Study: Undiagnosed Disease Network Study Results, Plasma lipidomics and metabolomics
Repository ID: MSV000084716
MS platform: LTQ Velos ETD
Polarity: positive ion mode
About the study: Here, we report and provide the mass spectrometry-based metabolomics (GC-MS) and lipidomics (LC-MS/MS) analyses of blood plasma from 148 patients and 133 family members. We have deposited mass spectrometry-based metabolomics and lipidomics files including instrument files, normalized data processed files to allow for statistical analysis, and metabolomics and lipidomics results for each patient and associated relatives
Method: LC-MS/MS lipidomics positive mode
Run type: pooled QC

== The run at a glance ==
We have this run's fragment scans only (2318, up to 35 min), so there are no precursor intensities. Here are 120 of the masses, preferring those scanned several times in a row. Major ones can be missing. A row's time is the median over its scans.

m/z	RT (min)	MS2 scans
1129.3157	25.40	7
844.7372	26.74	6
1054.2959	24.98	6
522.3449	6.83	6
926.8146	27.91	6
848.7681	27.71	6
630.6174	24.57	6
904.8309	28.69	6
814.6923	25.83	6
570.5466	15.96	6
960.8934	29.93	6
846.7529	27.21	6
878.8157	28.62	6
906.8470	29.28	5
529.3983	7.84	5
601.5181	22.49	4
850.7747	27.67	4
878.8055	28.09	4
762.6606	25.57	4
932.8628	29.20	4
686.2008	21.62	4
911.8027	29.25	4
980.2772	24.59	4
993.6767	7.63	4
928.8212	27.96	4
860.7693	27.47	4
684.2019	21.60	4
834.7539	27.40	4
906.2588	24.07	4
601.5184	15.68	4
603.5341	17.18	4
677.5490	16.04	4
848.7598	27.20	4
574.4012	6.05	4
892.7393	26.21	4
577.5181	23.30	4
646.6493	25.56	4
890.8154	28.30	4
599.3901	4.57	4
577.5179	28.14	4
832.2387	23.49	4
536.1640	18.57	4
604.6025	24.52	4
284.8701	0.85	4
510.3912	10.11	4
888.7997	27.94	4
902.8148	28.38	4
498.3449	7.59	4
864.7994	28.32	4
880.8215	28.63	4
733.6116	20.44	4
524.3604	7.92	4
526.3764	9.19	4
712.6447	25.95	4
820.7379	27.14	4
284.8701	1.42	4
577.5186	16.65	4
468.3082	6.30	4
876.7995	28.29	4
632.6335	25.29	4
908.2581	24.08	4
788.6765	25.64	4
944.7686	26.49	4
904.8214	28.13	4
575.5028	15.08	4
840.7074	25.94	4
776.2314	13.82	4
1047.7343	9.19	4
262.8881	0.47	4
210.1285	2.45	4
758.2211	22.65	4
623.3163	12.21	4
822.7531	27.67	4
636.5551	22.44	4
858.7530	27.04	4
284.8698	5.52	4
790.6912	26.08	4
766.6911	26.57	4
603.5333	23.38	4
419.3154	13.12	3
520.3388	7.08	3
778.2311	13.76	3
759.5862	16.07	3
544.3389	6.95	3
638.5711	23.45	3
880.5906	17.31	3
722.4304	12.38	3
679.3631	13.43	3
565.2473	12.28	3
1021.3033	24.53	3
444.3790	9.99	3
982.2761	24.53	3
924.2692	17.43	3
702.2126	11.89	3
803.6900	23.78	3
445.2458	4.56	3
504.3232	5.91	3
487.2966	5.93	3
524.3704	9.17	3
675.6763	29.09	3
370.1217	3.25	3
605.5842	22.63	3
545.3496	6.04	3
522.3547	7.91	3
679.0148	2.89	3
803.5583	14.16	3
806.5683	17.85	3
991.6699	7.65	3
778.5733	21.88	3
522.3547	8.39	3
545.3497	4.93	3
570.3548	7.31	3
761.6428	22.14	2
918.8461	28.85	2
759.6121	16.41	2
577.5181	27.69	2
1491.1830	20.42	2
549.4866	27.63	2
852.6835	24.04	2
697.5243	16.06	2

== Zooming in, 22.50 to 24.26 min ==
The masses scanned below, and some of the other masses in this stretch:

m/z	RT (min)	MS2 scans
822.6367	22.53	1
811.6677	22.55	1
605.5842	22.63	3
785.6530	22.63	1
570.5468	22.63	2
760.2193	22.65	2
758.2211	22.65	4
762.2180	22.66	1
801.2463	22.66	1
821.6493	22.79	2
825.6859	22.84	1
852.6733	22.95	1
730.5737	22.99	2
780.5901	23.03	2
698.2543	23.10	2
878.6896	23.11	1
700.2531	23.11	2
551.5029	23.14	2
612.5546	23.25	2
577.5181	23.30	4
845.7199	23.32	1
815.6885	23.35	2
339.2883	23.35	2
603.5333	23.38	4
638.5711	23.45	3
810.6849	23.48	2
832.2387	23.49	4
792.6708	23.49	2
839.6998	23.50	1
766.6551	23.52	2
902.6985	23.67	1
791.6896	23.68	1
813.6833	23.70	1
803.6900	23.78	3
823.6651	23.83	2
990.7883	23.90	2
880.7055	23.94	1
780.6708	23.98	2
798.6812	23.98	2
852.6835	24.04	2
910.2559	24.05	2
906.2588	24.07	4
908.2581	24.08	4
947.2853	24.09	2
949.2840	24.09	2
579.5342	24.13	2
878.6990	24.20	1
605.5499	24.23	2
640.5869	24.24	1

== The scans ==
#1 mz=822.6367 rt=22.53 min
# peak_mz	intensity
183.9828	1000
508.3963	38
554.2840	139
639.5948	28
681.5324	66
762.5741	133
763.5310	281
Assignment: Tentative composition C48H89NO7P+. This scan alone may not settle the call. Much of the strong signal is not assigned to this ion.

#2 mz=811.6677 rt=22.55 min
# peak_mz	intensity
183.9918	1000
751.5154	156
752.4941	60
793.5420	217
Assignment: A weak lead: SM 42:3;O2, C47H91N2O6P, [M+H]+. This scan alone may not settle the call. Estimated probability 0.64.
Fragment ions: 183.9918 C7H5O4P+•

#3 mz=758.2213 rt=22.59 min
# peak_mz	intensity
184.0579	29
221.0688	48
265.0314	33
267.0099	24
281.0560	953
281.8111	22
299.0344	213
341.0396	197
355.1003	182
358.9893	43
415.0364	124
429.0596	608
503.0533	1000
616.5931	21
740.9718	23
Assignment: Reads as siloxane background ion. This scan alone may not settle the call. Estimated probability 0.93.

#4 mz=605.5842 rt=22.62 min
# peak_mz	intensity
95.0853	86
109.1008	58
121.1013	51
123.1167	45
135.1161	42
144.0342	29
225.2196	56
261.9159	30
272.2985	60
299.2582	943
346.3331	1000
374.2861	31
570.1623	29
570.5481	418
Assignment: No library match. No formula scored well. Losses from the precursor: H2O + NH3 to 570.5481. Small ions: 121.1013 C9H13+, 109.1008 C8H13+, 95.0853 C7H11+.

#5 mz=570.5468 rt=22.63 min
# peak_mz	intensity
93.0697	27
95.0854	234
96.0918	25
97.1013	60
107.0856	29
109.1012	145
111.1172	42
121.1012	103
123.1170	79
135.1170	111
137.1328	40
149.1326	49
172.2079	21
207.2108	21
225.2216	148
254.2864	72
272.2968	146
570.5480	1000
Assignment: Tentative composition C35H72NO4+. This scan alone may not settle the call. Estimated probability 0.70.
Fragment ions: 570.5480 C35H72NO4+ (precursor); 225.2216 C15H29O+; 207.2108 C15H27+; 149.1326 C11H17+; 137.1328 C10H17+; 135.1170 C10H15+; 123.1170 C9H15+; 121.1012 C9H13+; 111.1172 C8H15+; 109.1012 C8H13+; 107.0856 C8H11+; 97.1013 C7H13+; 95.0854 C7H11+; 93.0697 C7H9+

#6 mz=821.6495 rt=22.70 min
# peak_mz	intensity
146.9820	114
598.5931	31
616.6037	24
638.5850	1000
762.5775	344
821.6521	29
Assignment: C46H91N2NaO6P+; most likely C46H91N2O6P as [M+Na]+. No structure assigned. Estimated probability 0.99. Class: Sphingolipids.
Fragment ions: 821.6521 C46H91N2NaO6P+ (precursor); 762.5775 C43H82NNaO6P+; 146.9820 C2H5NaO4P+

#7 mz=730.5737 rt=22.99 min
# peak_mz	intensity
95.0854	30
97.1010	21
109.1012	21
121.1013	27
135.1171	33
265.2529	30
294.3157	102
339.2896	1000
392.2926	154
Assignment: Composition C41H81NO7P+; not identified further. Estimated probability 1.00. Class: Glycerophospholipids.
Fragment ions: 392.2926 C20H43NO4P+; 339.2896 C21H39O3+; 294.3157 C20H40N+

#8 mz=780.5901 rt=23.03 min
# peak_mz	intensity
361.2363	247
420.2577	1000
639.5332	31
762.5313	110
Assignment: Likely the lipid PE 40:3 (C45H84NO8P, [M+H-H2O]+). Estimated probability 0.78.
Fragment ions: 361.2363 C22H33O4+

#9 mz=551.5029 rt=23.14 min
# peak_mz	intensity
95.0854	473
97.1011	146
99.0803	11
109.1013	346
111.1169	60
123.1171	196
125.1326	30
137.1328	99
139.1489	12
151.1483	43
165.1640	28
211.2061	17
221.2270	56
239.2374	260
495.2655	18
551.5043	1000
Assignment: Composition C35H67O4+; not identified further. Estimated probability 1.00.
Fragment ions: 551.5043 C35H67O4+ (precursor); 239.2374 C16H31O+; 221.2270 C16H29+; 165.1640 C12H21+; 151.1483 C11H19+; 137.1328 C10H17+; 125.1326 C9H17+; 123.1171 C9H15+; 111.1169 C8H15+; 109.1013 C8H13+; 97.1011 C7H13+; 95.0854 C7H11+

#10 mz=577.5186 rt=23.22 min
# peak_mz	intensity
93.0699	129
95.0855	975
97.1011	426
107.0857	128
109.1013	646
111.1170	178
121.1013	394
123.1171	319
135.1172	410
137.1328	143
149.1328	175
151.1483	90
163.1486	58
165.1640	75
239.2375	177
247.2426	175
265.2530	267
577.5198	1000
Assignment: Composition C37H69O4+; not identified further. Estimated probability 1.00. Class: Glycerolipids.
Fragment ions: 577.5198 C37H69O4+ (precursor); 265.2530 C18H33O+; 247.2426 C18H31+; 239.2375 C16H31O+; 165.1640 C12H21+; 163.1486 C12H19+; 151.1483 C11H19+; 149.1328 C11H17+; 137.1328 C10H17+; 135.1172 C10H15+; 123.1171 C9H15+; 121.1013 C9H13+; 111.1170 C8H15+; 109.1013 C8H13+; 107.0857 C8H11+; 97.1011 C7H13+; 95.0855 C7H11+; 93.0699 C7H9+

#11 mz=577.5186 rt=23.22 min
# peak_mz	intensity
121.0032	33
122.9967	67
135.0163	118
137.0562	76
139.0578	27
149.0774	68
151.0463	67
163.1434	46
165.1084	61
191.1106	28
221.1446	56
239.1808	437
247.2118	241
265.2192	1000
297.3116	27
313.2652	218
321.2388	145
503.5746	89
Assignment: Tentative composition C37H69O4+. Much of the strong signal is not assigned to this ion.

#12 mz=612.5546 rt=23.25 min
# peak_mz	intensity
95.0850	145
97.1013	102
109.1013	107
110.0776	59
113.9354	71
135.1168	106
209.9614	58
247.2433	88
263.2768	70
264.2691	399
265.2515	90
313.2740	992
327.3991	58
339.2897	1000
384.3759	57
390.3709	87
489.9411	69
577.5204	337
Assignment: Composition C37H74NO5+; not identified further. Estimated probability 1.00. Class: Glycerolipids.
Fragment ions: 577.5204 C37H69O4+; 339.2897 C21H39O3+; 313.2740 C19H37O3+; 264.2691 C18H34N+; 247.2433 C18H31+; 135.1168 C10H15+; 109.1013 C8H13+; 97.1013 C7H13+; 95.0850 C7H11+

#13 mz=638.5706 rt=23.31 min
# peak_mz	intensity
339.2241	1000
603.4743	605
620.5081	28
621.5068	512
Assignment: Composition C39H76NO5+; not identified further. This scan alone may not settle the call. Much of the strong signal is not assigned to this ion.

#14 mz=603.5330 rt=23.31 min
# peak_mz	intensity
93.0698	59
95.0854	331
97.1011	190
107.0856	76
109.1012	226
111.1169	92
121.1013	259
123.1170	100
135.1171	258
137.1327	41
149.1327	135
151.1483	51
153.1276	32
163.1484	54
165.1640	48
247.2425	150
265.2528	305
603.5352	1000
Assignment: C39H71O4+; most likely C39H72O5 as [M+H-H2O]+. No structure assigned. Estimated probability 0.96. Class: Glycerolipids.
Fragment ions: 603.5352 C39H71O4+ (precursor); 265.2528 C18H33O+; 247.2425 C18H31+; 165.1640 C12H21+; 163.1484 C12H19+; 153.1276 C10H17O+; 151.1483 C11H19+; 149.1327 C11H17+; 137.1327 C10H17+; 135.1171 C10H15+; 123.1170 C9H15+; 121.1013 C9H13+; 111.1169 C8H15+; 109.1012 C8H13+; 107.0856 C8H11+; 97.1011 C7H13+; 95.0854 C7H11+; 93.0698 C7H9+

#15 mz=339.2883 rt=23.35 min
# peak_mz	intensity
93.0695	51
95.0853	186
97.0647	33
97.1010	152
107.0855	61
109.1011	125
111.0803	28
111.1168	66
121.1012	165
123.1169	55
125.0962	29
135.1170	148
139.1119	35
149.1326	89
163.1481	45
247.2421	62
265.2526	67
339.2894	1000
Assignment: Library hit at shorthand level: MG 18:1 | C21H40O4 | [M+H-H2O]+. Compound class: monoacylglycerol.
Fragment ions: 339.2894 C21H39O3+ (precursor); 265.2526 C18H33O+; 247.2421 C18H31+; 163.1481 C12H19+; 149.1326 C11H17+; 139.1119 C9H15O+; 135.1170 C10H15+; 125.0962 C8H13O+; 123.1169 C9H15+; 121.1012 C9H13+; 111.1168 C8H15+; 111.0803 C7H11O+; 109.1011 C8H13+; 107.0855 C8H11+; 97.1010 C7H13+; 97.0647 C6H9O+; 95.0853 C7H11+; 93.0695 C7H9+

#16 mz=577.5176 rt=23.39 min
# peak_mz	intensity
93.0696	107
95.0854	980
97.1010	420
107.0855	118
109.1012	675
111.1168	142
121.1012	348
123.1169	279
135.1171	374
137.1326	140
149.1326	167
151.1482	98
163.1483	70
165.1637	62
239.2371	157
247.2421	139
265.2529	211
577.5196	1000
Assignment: Composition C37H69O4+; not identified further. Estimated probability 1.00.
Fragment ions: 577.5196 C37H69O4+ (precursor); 265.2529 C18H33O+; 247.2421 C18H31+; 239.2371 C16H31O+; 165.1637 C12H21+; 163.1483 C12H19+; 151.1482 C11H19+; 149.1326 C11H17+; 137.1326 C10H17+; 135.1171 C10H15+; 123.1169 C9H15+; 121.1012 C9H13+; 111.1168 C8H15+; 109.1012 C8H13+; 107.0855 C8H11+; 97.1010 C7H13+; 95.0854 C7H11+; 93.0696 C7H9+

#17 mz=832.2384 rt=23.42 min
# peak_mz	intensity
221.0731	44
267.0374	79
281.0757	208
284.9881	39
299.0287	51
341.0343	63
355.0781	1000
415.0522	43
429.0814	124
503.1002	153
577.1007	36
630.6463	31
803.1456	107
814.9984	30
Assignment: Reads as siloxane background ion. This scan alone may not settle the call. Estimated probability 0.93.

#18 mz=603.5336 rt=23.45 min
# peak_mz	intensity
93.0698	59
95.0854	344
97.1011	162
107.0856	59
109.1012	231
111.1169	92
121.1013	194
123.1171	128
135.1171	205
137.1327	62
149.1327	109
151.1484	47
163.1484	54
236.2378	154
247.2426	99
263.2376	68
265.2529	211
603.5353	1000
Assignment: C39H71O4+; most likely C39H72O5 as [M+H-H2O]+. No structure assigned. Estimated probability 0.95. Class: Glycerolipids.
Fragment ions: 603.5353 C39H71O4+ (precursor); 265.2529 C18H33O+; 263.2376 C18H31O+; 247.2426 C18H31+; 163.1484 C12H19+; 151.1484 C11H19+; 149.1327 C11H17+; 137.1327 C10H17+; 135.1171 C10H15+; 123.1171 C9H15+; 121.1013 C9H13+; 111.1169 C8H15+; 109.1012 C8H13+; 107.0856 C8H11+; 97.1011 C7H13+; 95.0854 C7H11+; 93.0698 C7H9+

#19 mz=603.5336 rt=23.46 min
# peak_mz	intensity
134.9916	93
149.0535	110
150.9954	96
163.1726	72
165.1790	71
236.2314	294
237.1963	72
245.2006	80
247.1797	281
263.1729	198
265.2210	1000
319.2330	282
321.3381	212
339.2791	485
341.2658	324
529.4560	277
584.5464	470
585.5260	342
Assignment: Composition C39H71O4+; not identified further. This scan alone may not settle the call. Much of the strong signal is not assigned to this ion.

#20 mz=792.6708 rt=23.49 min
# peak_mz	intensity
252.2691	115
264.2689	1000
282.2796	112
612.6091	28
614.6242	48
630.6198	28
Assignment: Likely the lipid HexCer 42:2;O2 (C48H91NO8, [M+H-H2O]+). Estimated probability 0.82.
Fragment ions: 614.6242 C42H80NO+; 282.2796 C18H36NO+; 264.2689 C18H34N+; 252.2691 C17H34N+

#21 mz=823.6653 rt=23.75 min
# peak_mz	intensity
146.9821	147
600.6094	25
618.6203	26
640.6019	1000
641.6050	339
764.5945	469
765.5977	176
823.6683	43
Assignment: C46H93N2NaO6P+; most likely C46H93N2O6P as [M+Na]+. No structure assigned. Estimated probability 0.98. Class: Sphingolipids.
Fragment ions: 823.6683 C46H93N2NaO6P+ (precursor); 764.5945 C43H84NNaO6P+; 146.9821 C2H5NaO4P+

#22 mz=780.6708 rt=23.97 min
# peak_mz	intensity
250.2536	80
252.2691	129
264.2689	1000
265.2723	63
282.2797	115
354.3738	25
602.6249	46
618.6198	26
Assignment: C47H90NO7+; most likely C47H91NO8 as [M+H-H2O]+. No structure assigned. Estimated probability 0.99. Class: Sphingolipids.
Fragment ions: 602.6249 C41H80NO+; 282.2797 C18H36NO+; 264.2689 C18H34N+; 252.2691 C17H34N+; 250.2536 C17H32N+

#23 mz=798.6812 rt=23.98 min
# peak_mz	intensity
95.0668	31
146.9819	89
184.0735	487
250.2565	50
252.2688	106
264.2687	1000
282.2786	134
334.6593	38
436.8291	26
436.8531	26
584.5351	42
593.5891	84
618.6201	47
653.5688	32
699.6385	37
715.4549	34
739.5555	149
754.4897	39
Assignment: Level 3: HexCer 18:1;O2/23:0 | C47H91NO8 | [M+H]+.
Fragment ions: 618.6201 C41H80NO2+; 593.5891 C39H77O3+; 282.2786 C18H36NO+; 264.2687 C18H34N+; 252.2688 C17H34N+

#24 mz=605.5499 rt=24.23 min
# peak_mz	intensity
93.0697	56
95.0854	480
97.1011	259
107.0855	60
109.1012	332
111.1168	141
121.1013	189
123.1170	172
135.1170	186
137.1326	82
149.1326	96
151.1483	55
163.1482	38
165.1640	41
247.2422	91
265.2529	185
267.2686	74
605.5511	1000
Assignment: C39H73O4+; most likely C39H74O5 as [M+H-H2O]+. No structure assigned. Estimated probability 0.95. Class: Glycerolipids.
Fragment ions: 605.5511 C39H73O4+ (precursor); 267.2686 C18H35O+; 265.2529 C18H33O+; 247.2422 C18H31+; 165.1640 C12H21+; 163.1482 C12H19+; 151.1483 C11H19+; 149.1326 C11H17+; 137.1326 C10H17+; 135.1170 C10H15+; 123.1170 C9H15+; 121.1013 C9H13+; 111.1168 C8H15+; 109.1012 C8H13+; 107.0855 C8H11+; 97.1011 C7H13+; 95.0854 C7H11+; 93.0697 C7H9+

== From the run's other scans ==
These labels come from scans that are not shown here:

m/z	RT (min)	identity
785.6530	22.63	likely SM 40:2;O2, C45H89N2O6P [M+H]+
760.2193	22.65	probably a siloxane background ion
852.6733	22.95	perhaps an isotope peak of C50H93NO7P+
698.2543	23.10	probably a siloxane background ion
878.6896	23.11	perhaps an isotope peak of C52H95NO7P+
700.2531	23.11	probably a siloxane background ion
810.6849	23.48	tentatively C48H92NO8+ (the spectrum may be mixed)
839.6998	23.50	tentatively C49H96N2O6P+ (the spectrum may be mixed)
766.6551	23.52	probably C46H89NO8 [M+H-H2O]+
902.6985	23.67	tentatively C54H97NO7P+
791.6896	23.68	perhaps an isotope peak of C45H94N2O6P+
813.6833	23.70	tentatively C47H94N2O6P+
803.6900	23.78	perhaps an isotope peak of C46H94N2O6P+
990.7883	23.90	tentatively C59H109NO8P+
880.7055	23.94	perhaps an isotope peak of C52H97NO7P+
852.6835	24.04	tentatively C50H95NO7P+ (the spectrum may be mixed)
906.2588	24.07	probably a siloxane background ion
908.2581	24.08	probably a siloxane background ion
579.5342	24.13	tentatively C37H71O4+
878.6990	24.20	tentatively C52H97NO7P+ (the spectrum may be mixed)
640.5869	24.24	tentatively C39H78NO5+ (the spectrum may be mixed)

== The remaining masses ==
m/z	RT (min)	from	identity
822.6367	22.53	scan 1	tentatively C48H89NO7P+ (the spectrum may be mixed)
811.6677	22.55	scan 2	tentatively SM 42:3;O2, C47H91N2O6P [M+H]+
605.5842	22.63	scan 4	unknown
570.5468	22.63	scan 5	tentatively C35H72NO4+
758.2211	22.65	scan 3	probably a siloxane background ion
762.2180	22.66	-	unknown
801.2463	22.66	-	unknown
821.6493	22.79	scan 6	probably C46H91N2O6P [M+Na]+
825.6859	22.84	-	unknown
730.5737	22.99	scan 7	C41H81NO7P+
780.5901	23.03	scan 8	likely PE 40:3, C45H84NO8P [M+H-H2O]+
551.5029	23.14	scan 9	C35H67O4+
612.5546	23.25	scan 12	C37H74NO5+
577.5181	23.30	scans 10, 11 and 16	C37H69O4+
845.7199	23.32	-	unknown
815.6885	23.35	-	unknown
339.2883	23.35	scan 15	putatively MG 18:1, C21H40O4 [M+H-H2O]+
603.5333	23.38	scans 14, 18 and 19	probably C39H72O5 [M+H-H2O]+
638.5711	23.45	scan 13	probably C39H76NO5+ (the spectrum may be mixed)
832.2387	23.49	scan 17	probably a siloxane background ion
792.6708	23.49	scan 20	likely HexCer 42:2;O2, C48H91NO8 [M+H-H2O]+
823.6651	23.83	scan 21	probably C46H93N2O6P [M+Na]+
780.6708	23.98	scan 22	probably C47H91NO8 [M+H-H2O]+
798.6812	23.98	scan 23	HexCer 18:1;O2/23:0, C47H91NO8 [M+H]+
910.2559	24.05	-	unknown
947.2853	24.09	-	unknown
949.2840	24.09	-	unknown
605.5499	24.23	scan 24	probably C39H74O5 [M+H-H2O]+